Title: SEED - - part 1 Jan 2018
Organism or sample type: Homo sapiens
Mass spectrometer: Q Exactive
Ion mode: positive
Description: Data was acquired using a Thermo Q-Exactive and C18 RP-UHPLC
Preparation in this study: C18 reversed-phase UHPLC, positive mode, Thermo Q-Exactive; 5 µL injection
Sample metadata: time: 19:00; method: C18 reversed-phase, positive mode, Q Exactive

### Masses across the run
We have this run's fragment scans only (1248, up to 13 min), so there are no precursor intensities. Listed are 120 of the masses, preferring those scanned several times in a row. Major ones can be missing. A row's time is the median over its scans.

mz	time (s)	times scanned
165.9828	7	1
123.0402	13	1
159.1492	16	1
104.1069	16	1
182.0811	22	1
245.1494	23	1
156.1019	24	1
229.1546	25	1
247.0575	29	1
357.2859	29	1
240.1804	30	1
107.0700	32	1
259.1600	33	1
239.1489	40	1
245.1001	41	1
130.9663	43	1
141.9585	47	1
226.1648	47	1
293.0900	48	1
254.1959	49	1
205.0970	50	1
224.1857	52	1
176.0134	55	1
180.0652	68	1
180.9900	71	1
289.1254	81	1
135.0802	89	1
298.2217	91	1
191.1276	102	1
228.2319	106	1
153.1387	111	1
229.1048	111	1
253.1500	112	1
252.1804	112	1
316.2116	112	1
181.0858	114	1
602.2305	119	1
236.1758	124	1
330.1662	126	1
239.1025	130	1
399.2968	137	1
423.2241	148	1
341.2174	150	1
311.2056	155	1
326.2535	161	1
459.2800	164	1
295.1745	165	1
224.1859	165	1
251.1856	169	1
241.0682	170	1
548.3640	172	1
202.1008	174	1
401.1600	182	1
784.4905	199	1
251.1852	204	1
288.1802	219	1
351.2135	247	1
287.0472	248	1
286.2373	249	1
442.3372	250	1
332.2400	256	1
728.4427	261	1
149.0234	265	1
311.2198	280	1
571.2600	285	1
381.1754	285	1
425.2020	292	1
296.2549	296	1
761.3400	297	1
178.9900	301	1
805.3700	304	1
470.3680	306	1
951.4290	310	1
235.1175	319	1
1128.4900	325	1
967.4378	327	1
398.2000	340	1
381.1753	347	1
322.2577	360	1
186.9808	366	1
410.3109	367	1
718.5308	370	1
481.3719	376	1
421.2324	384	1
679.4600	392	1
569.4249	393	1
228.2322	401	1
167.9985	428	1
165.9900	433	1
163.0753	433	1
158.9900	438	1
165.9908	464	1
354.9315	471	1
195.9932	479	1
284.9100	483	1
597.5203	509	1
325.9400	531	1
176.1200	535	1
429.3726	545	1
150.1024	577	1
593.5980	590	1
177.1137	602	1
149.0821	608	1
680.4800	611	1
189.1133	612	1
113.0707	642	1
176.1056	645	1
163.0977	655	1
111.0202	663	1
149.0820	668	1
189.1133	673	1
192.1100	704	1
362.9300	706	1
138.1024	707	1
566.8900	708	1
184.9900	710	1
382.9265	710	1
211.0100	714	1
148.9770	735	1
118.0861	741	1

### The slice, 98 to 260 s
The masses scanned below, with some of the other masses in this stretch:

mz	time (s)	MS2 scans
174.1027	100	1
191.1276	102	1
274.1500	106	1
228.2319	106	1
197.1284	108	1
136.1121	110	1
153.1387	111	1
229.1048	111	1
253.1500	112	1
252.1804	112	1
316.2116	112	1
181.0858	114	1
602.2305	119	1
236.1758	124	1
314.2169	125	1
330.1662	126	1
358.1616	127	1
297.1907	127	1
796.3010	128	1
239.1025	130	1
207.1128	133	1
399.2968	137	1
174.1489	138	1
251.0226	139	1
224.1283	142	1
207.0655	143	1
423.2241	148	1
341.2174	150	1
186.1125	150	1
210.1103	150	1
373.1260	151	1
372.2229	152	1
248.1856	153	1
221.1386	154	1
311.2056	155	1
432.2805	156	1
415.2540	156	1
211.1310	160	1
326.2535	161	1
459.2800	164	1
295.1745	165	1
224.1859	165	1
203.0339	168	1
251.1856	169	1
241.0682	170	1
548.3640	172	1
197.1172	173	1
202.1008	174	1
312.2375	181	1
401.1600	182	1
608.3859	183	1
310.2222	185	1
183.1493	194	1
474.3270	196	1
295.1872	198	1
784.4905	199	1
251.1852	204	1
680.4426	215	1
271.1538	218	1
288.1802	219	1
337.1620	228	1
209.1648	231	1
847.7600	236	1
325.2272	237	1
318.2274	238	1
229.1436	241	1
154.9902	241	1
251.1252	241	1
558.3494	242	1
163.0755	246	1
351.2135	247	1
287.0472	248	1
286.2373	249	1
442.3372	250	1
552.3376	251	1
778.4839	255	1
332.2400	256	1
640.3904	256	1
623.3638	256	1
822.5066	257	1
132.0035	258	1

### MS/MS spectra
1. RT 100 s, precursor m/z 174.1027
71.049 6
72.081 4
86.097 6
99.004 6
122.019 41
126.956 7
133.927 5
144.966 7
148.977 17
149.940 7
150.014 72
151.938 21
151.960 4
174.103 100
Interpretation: Small ions: 86.097 C5H12N+. No formula scored well. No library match.

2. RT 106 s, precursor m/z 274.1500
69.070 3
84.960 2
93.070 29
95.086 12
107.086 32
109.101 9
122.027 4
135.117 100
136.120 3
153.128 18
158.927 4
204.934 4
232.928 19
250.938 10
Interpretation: No formula scored well. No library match.

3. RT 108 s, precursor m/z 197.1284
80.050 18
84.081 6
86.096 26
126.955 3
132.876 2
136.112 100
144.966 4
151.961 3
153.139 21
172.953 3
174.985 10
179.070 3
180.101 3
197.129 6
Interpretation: Best ion formula, uncertain: C10H17N2O2+. (p = 0.71).
Peak formulas, by exact mass: 197.129 = precursor | 153.139 = C9H17N2+ | 136.112 = C9H14N+ | 86.096 = C5H12N+ | 84.081 = C5H10N+ | 80.050 = C5H6N+

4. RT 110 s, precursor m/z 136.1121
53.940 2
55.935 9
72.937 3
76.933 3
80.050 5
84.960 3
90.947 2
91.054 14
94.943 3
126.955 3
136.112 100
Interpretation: Ion formula C9H14N+; adduct and structure open.

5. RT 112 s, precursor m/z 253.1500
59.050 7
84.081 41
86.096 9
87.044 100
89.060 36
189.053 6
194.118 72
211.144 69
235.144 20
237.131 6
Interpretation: Small ions: 86.096 C5H12N+, 84.081 C5H10N+. Commonly read as 84.081 (lysine or pipecolate immonium), though other structures fit. No formula scored well. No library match.

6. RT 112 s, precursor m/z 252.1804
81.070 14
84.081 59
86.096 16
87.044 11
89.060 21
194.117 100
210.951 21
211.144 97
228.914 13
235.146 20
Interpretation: Ion formula C11H26NO5+; adduct and structure open. This scan alone may not settle the call. Much of the strong signal is not assigned to this ion.

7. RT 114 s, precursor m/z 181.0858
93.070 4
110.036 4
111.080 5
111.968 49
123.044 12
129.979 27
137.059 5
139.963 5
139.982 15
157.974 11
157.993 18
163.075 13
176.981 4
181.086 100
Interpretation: Ion formula C10H13O3+; adduct and structure open. This ion alone may not settle the call.

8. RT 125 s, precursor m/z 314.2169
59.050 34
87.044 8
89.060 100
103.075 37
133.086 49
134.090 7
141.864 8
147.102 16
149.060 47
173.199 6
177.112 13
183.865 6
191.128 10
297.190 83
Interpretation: [M+NH4]+ of C13H28O7, probably hexaethylene glycol monomethyl ether, COCCOCCOCCOCCOCCOCCO. (p = 0.71). Class: Organooxygen compounds.
Peak formulas, by exact mass: 297.190 = C13H29O7+ | 149.060 = C9H9O2+ | 147.102 = C7H15O3+ from *CCOCCOCCOC | 133.086 = C6H13O3+ | 103.075 = C5H11O2+ from *CCOCCOC | 89.060 = C4H9O2+ | 87.044 = C4H7O2+ | 59.050 = C3H7O+
Candidates for C13H28O7 [M+NH4]+, with the chance of each: hexaethylene glycol monomethyl ether, COCCOCCOCCOCCOCCOCCO: 0.71 | something else: 0.29

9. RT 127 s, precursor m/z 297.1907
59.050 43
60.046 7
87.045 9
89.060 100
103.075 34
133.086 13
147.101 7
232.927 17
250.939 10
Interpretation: Appears at about the same time as scan 8, and together they fit one molecule, C13H28O7, as [M+NH4]+ there and [M+H]+ here. [M+H]+ of C13H28O7; best candidate, uncertain: hexaethylene glycol monomethyl ether, COCCOCCOCCOCCOCCOCCO. (p = 0.68). Class: Organooxygen compounds.
Peak formulas, by exact mass: 147.101 = C7H15O3+ | 133.086 = C6H13O3+ | 103.075 = C5H11O2+ | 89.060 = C4H9O2+ | 87.045 = C4H7O2+ | 59.050 = C3H7O+
Candidates for C13H28O7 [M+H]+, with the chance of each: hexaethylene glycol monomethyl ether, COCCOCCOCCOCCOCCOCCO: 0.68 | something else: 0.32

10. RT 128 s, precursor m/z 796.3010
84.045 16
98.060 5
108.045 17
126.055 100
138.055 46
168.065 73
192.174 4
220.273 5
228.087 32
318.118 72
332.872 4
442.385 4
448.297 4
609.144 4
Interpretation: Small ions: 126.055 C6H8NO2+, 108.045 C6H6NO+, 84.045 C4H6NO+. Commonly read as 84.045 (glutamate or glutamine fragment), though other structures fit. No formula scored well. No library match.

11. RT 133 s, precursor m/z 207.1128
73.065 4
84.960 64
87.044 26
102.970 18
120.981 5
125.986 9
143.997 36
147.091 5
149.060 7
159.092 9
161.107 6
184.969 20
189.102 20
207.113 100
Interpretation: C11H15N2O2+; most likely C11H14N2O2 as [M+H]+. No structure assigned.

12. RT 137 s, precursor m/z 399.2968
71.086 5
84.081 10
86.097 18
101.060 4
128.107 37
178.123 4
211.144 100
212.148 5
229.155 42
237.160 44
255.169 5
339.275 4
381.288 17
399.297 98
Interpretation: Mass differences fit H2O to 381.288. Candidate ion formulas, none certain: C20H39N4O4+ 0.88. Top candidate: [M+H]+ of C20H38N4O4. Assuming C20H39N4O4+: fragments: 381.288 C20H37N4O3+, 237.160 C13H21N2O2+, 229.155 C11H21N2O3+, 211.144 C11H19N2O2+, 128.107 C7H14NO+, 86.097 C5H12N+, 84.081 C5H10N+, 71.086 C5H11+. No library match.

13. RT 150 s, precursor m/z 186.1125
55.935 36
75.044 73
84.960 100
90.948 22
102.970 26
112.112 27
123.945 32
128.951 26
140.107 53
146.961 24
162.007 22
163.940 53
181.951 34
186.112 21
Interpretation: Ion formula C9H16NO3+; adduct and structure open. This scan alone may not settle the call. Much of the strong signal is not assigned to this ion.

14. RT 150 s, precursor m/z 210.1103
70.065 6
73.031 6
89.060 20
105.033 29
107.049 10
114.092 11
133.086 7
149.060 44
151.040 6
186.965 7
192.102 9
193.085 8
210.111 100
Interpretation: C9H17NNaO3+; most likely C9H17NO3 as [M+Na]+. No structure assigned. (p = 0.90). Class: Fatty Acyls. This ion alone may not settle the call.
Peak formulas, by exact mass: 210.111 = precursor | 133.086 = C6H13O3+ | 114.092 = C6H12NO+ | 107.049 = C7H7O+ | 105.033 = C7H5O+ | 89.060 = C4H9O2+ | 70.065 = C4H8N+

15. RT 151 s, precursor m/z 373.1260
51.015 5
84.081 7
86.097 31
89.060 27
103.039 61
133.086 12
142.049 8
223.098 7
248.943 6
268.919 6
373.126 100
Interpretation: Small ions: 103.039 C4H7O3+, 89.060 C4H9O2+, 86.097 C5H12N+, 84.081 C5H10N+. Commonly read as 89.060 (polyethylene glycol unit), 86.097 (leucine or isoleucine immonium), though other structures fit. No formula scored well. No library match.

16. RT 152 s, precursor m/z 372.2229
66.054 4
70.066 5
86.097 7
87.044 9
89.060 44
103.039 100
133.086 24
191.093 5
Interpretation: C15H34NO9+; most likely C15H30O9 as [M+NH4]+. No structure assigned. (p = 0.91). Class: Carboxylic acids and derivatives. This scan alone may not settle the call.
Peak formulas, by exact mass: 133.086 = C6H13O3+ | 103.039 = C4H7O3+ | 89.060 = C4H9O2+ | 87.044 = C4H7O2+
Candidates for C15H30O9 [M+NH4]+, with the chance of each: O=COCCOCCOCCOCCOCCOCCOCCO (in silico): 0.20 | O=C(O)CCOCCOCCOCCOCCOCCOCCO: 0.05 | something else: 0.75

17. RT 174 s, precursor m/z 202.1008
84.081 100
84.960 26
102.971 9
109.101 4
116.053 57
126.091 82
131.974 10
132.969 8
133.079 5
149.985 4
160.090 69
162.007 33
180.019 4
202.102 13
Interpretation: Best ion formula, uncertain: C8H16N3OS+. (p = 0.64).
Peak formulas, by exact mass: 202.102 = precursor | 160.090 = C6H14N3S+ | 133.079 = C5H13N2S+ | 126.091 = C7H12NO+ | 116.053 = C5H10NS+ | 84.081 = C5H10N+

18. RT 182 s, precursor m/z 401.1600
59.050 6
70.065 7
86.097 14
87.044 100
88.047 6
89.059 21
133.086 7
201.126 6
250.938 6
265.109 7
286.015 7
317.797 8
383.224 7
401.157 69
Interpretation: Small ions: 133.086 C6H13O3+, 89.059 C4H9O2+, 87.044 C4H7O2+, 86.097 C5H12N+, 70.065 C4H8N+, 59.050 C3H7O+. Commonly read as 89.059 (polyethylene glycol unit), though other structures fit. Candidate ion formulas, none certain: C23H21N4O3+ 0.09. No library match.

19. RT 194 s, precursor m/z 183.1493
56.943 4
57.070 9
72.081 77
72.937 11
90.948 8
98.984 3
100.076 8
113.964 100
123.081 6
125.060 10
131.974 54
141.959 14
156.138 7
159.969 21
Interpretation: C10H19N2O+; most likely C10H18N2O as [M+H]+. No structure assigned. Much of the strong signal is not assigned to this ion.

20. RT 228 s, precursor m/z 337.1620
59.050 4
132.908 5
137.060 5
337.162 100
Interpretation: [M+Na]+ of C16H26O6; best candidate, uncertain: 2-[2-[2-[2-(2-phenoxyethoxy)ethoxy]ethoxy]ethoxy]ethanol, OCCOCCOCCOCCOCCOc1ccccc1. (p = 0.66). Class: Phenol ethers. This ion alone may not settle the call.
Peak formulas, by exact mass: 337.162 = precursor | 137.060 = C8H9O2+ | 59.050 = C3H7O+

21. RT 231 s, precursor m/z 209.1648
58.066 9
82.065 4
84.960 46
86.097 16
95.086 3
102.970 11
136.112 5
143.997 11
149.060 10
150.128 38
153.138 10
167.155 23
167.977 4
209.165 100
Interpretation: C12H21N2O+; most likely C12H20N2O as [M+H]+. No structure assigned. (p = 0.88).
Peak formulas, by exact mass: 209.165 = precursor | 167.155 = C10H19N2+ | 153.138 = C9H17N2+ | 150.128 = C10H16N+ | 136.112 = C9H14N+ | 95.086 = C7H11+ | 86.097 = C5H12N+ | 82.065 = C5H8N+ | 58.066 = C3H8N+

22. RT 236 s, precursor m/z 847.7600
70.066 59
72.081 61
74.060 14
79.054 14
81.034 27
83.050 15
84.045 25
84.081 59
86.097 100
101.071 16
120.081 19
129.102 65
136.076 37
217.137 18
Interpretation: Small ions: 136.076 C8H10NO+, 120.081 C8H10N+, 101.071 C4H9N2O+, 86.097 C5H12N+, 84.081 C5H10N+, 84.045 C4H6NO+, 83.050 C5H7O+, 81.034 C5H5O+, 79.054 C6H7+, 74.060 C3H8NO+, 72.081 C4H10N+, 70.066 C4H8N+. Commonly read as 136.076 (tyrosine immonium), 120.081 (phenylalanine immonium), 86.097 (leucine or isoleucine immonium), though other structures fit. No formula scored well. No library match.

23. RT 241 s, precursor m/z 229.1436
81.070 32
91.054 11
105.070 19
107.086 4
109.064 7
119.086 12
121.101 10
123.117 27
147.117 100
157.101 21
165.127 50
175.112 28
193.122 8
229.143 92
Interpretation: [M+H]+ of C12H20O4. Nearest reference: FA 12:2;O2; the fit is partial. Compound class: fatty acid.
Peak formulas, by exact mass: 229.143 = precursor | 193.122 = C12H17O2+ | 175.112 = C12H15O+ | 165.127 = C11H17O+ | 157.101 = C12H13+ | 147.117 = C11H15+ | 123.117 = C9H15+ | 121.101 = C9H13+ | 119.086 = C9H11+ | 109.064 = C7H9O+ | 107.086 = C8H11+ | 105.070 = C8H9+ | 91.054 = C7H7+ | 81.070 = C6H9+

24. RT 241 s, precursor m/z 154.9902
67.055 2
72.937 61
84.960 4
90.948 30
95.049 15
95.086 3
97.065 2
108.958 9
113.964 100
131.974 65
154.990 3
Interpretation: Likely inorganic or metal-containing ion. (p = 0.80)

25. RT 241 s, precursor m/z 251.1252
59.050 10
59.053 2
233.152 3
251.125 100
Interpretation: Appears at about the same time as scan 23, and together they fit one molecule, C12H20O4, as [M+H]+ there and [M+Na]+ here. The ion is then C12H20NaO4+.
Peak formulas, by exact mass: 251.125 = precursor | 59.050 = C3H7O+
Candidates for C12H20O4 [M+Na]+, with the chance of each: bis(2-methylpropyl) (E)-but-2-enedioate, CC(C)COC(=O)C=CC(=O)OCC(C)C: 0.28 | something else: 0.72

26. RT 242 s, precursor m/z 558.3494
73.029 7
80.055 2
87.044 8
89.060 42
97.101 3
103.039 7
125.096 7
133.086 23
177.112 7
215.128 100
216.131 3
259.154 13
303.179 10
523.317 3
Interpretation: C25H52NO12+; most likely C25H48O12 as [M+NH4]+. No structure assigned. (p = 0.83).
Peak formulas, by exact mass: 303.179 = C15H27O6+ | 259.154 = C13H23O5+ | 215.128 = C11H19O4+ | 177.112 = C8H17O4+ | 133.086 = C6H13O3+ | 125.096 = C8H13O+ | 103.039 = C4H7O3+ | 89.060 = C4H9O2+ | 87.044 = C4H7O2+ | 73.029 = C3H5O2+

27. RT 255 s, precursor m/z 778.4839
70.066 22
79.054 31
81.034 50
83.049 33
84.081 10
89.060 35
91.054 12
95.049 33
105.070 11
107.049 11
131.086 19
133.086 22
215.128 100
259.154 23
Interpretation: Best ion formula, uncertain: C35H72NO17+. (p = 0.76).
Peak formulas, by exact mass: 259.154 = C13H23O5+ | 215.128 = C11H19O4+ | 133.086 = C6H13O3+ | 131.086 = C10H11+ | 107.049 = C7H7O+ | 105.070 = C8H9+ | 95.049 = C6H7O+ | 91.054 = C7H7+ | 89.060 = C4H9O2+ | 83.049 = C5H7O+ | 81.034 = C5H5O+ | 79.054 = C6H7+

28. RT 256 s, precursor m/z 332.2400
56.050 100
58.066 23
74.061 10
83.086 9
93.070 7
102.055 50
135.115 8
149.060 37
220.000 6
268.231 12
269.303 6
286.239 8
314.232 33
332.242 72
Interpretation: Small ions: 102.055 C4H8NO2+, 93.070 C7H9+, 83.086 C6H11+, 74.061 C3H8NO+, 58.066 C3H8N+, 56.050 C3H6N+. No formula scored well. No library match.

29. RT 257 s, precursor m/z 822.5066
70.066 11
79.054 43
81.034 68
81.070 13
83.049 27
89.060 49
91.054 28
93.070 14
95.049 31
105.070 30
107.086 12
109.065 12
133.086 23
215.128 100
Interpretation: Small ions: 133.086 C6H13O3+, 107.086 C8H11+, 105.070 C8H9+, 95.049 C6H7O+, 93.070 C7H9+, 91.054 C7H7+, 89.060 C4H9O2+, 83.049 C5H7O+, 81.070 C6H9+, 81.034 C5H5O+, 79.054 C6H7+, 70.066 C4H8N+. Commonly read as 133.086 (polyethylene glycol unit), 91.054 (benzyl or tropylium), 89.060 (polyethylene glycol unit), though other structures fit. No formula scored well. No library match.

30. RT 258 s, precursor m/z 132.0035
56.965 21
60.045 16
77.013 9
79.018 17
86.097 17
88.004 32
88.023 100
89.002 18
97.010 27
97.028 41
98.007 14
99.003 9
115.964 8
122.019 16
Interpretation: No formula scored well. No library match.

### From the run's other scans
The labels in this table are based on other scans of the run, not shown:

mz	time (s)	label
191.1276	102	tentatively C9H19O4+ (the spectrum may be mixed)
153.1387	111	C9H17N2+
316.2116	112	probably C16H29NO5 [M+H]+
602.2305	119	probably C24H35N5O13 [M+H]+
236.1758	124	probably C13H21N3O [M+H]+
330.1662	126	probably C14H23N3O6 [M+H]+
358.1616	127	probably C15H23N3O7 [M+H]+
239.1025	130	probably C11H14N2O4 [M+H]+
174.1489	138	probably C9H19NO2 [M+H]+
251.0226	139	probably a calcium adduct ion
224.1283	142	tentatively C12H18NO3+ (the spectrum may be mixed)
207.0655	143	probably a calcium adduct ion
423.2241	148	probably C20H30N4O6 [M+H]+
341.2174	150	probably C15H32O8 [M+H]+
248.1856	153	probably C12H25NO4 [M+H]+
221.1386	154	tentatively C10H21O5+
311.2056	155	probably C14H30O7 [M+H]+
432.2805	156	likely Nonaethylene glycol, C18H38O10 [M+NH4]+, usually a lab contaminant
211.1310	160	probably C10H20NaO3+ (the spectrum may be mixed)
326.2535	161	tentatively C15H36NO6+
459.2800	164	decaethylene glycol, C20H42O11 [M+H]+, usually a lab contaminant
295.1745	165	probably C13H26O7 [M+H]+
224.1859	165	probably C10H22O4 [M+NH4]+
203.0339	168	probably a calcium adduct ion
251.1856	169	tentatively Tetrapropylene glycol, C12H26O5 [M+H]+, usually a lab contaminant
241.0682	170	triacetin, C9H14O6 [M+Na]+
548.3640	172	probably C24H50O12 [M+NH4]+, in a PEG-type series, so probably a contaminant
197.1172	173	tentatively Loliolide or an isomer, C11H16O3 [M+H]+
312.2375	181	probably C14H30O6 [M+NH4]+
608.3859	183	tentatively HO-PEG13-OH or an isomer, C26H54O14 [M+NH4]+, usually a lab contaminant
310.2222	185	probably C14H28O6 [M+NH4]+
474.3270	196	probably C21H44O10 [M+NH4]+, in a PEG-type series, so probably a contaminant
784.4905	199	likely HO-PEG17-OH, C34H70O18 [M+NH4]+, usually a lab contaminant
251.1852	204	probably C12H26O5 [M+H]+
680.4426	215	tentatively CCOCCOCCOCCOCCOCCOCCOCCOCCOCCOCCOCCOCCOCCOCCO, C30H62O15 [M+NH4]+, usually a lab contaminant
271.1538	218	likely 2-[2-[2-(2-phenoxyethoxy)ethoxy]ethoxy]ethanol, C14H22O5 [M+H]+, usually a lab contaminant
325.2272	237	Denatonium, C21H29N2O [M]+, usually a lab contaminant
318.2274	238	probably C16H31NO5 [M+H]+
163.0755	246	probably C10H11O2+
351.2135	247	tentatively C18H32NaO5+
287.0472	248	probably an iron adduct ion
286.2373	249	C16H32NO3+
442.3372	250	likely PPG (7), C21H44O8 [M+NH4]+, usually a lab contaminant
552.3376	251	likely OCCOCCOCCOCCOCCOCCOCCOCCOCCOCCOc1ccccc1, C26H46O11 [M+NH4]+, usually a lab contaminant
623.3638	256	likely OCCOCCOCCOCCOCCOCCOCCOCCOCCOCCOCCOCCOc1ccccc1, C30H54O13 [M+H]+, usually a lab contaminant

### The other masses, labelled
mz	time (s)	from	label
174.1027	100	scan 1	unlabelled
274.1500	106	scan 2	unlabelled
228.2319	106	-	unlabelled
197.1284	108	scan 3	tentatively C10H17N2O2+
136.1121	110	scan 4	probably C9H14N+
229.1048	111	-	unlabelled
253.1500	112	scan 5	unlabelled
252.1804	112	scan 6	probably C11H26NO5+ (the spectrum may be mixed)
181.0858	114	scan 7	probably C10H13O3+
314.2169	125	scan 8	likely hexaethylene glycol monomethyl ether, C13H28O7 [M+NH4]+, usually a lab contaminant
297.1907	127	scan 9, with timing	probably [M+H]+ of the molecule that gives 314.2169 (likely hexaethylene glycol monomethyl ether), usually a lab contaminant
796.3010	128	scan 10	unlabelled
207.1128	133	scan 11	probably C11H14N2O2 [M+H]+
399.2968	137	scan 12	unlabelled
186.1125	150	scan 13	probably C9H16NO3+ (the spectrum may be mixed)
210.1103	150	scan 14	probably C9H17NO3 [M+Na]+
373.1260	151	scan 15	unlabelled
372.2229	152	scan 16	probably C15H30O9 [M+NH4]+
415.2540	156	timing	probably [M+H]+ of the molecule that gives 432.2805 (likely Nonaethylene glycol), usually a lab contaminant
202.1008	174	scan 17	tentatively C8H16N3OS+
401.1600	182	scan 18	unlabelled
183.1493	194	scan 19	probably C10H18N2O [M+H]+ (the spectrum may be mixed)
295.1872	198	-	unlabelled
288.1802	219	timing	probably [M+NH4]+ of the molecule that gives 271.1538 (C14H22O5), usually a lab contaminant
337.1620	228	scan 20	tentatively 2-[2-[2-[2-(2-phenoxyethoxy)ethoxy]ethoxy]ethoxy]ethanol, C16H26O6 [M+Na]+, usually a lab contaminant
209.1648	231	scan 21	probably C12H20N2O [M+H]+
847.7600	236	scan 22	unlabelled
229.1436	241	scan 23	tentatively FA 12:2;O2 or an isomer, C12H20O4 [M+H]+
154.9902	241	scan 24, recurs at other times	probably an inorganic or metal-containing ion (perhaps background, or a peak's tail)
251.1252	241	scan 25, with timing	probably [M+Na]+ of the molecule that gives 229.1436 (tentatively FA 12:2;O2 or an isomer)
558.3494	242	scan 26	probably C25H48O12 [M+NH4]+
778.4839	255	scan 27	tentatively C35H72NO17+
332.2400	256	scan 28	unlabelled
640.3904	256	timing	probably [M+NH4]+ of the molecule that gives 623.3638 (C30H54O13), usually a lab contaminant
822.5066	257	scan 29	unlabelled
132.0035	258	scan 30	unlabelled

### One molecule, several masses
- At 125 s, 2 masses probably come from one molecule, likely hexaethylene glycol monomethyl ether (C13H28O7), usually a lab contaminant: 314.2169 [M+NH4]+ and 297.1907 [M+H]+.
- At 156 s, 2 masses probably come from one molecule, likely Nonaethylene glycol (C18H38O10), usually a lab contaminant: 432.2805 [M+NH4]+ and 415.2540 [M+H]+.
- At 218 s, 2 masses probably come from one molecule, likely 2-[2-[2-(2-phenoxyethoxy)ethoxy]ethoxy]ethanol (C14H22O5), usually a lab contaminant: 271.1538 [M+H]+ and 288.1802 [M+NH4]+.
- At 241 s, 2 masses probably come from one molecule, tentatively FA 12:2;O2 or an isomer (C12H20O4): 229.1436 [M+H]+ and 251.1252 [M+Na]+.
- At 256 s, 2 masses probably come from one molecule, likely OCCOCCOCCOCCOCCOCCOCCOCCOCCOCCOCCOCCOc1ccccc1 (C30H54O13), usually a lab contaminant: 623.3638 [M+H]+ and 640.3904 [M+NH4]+.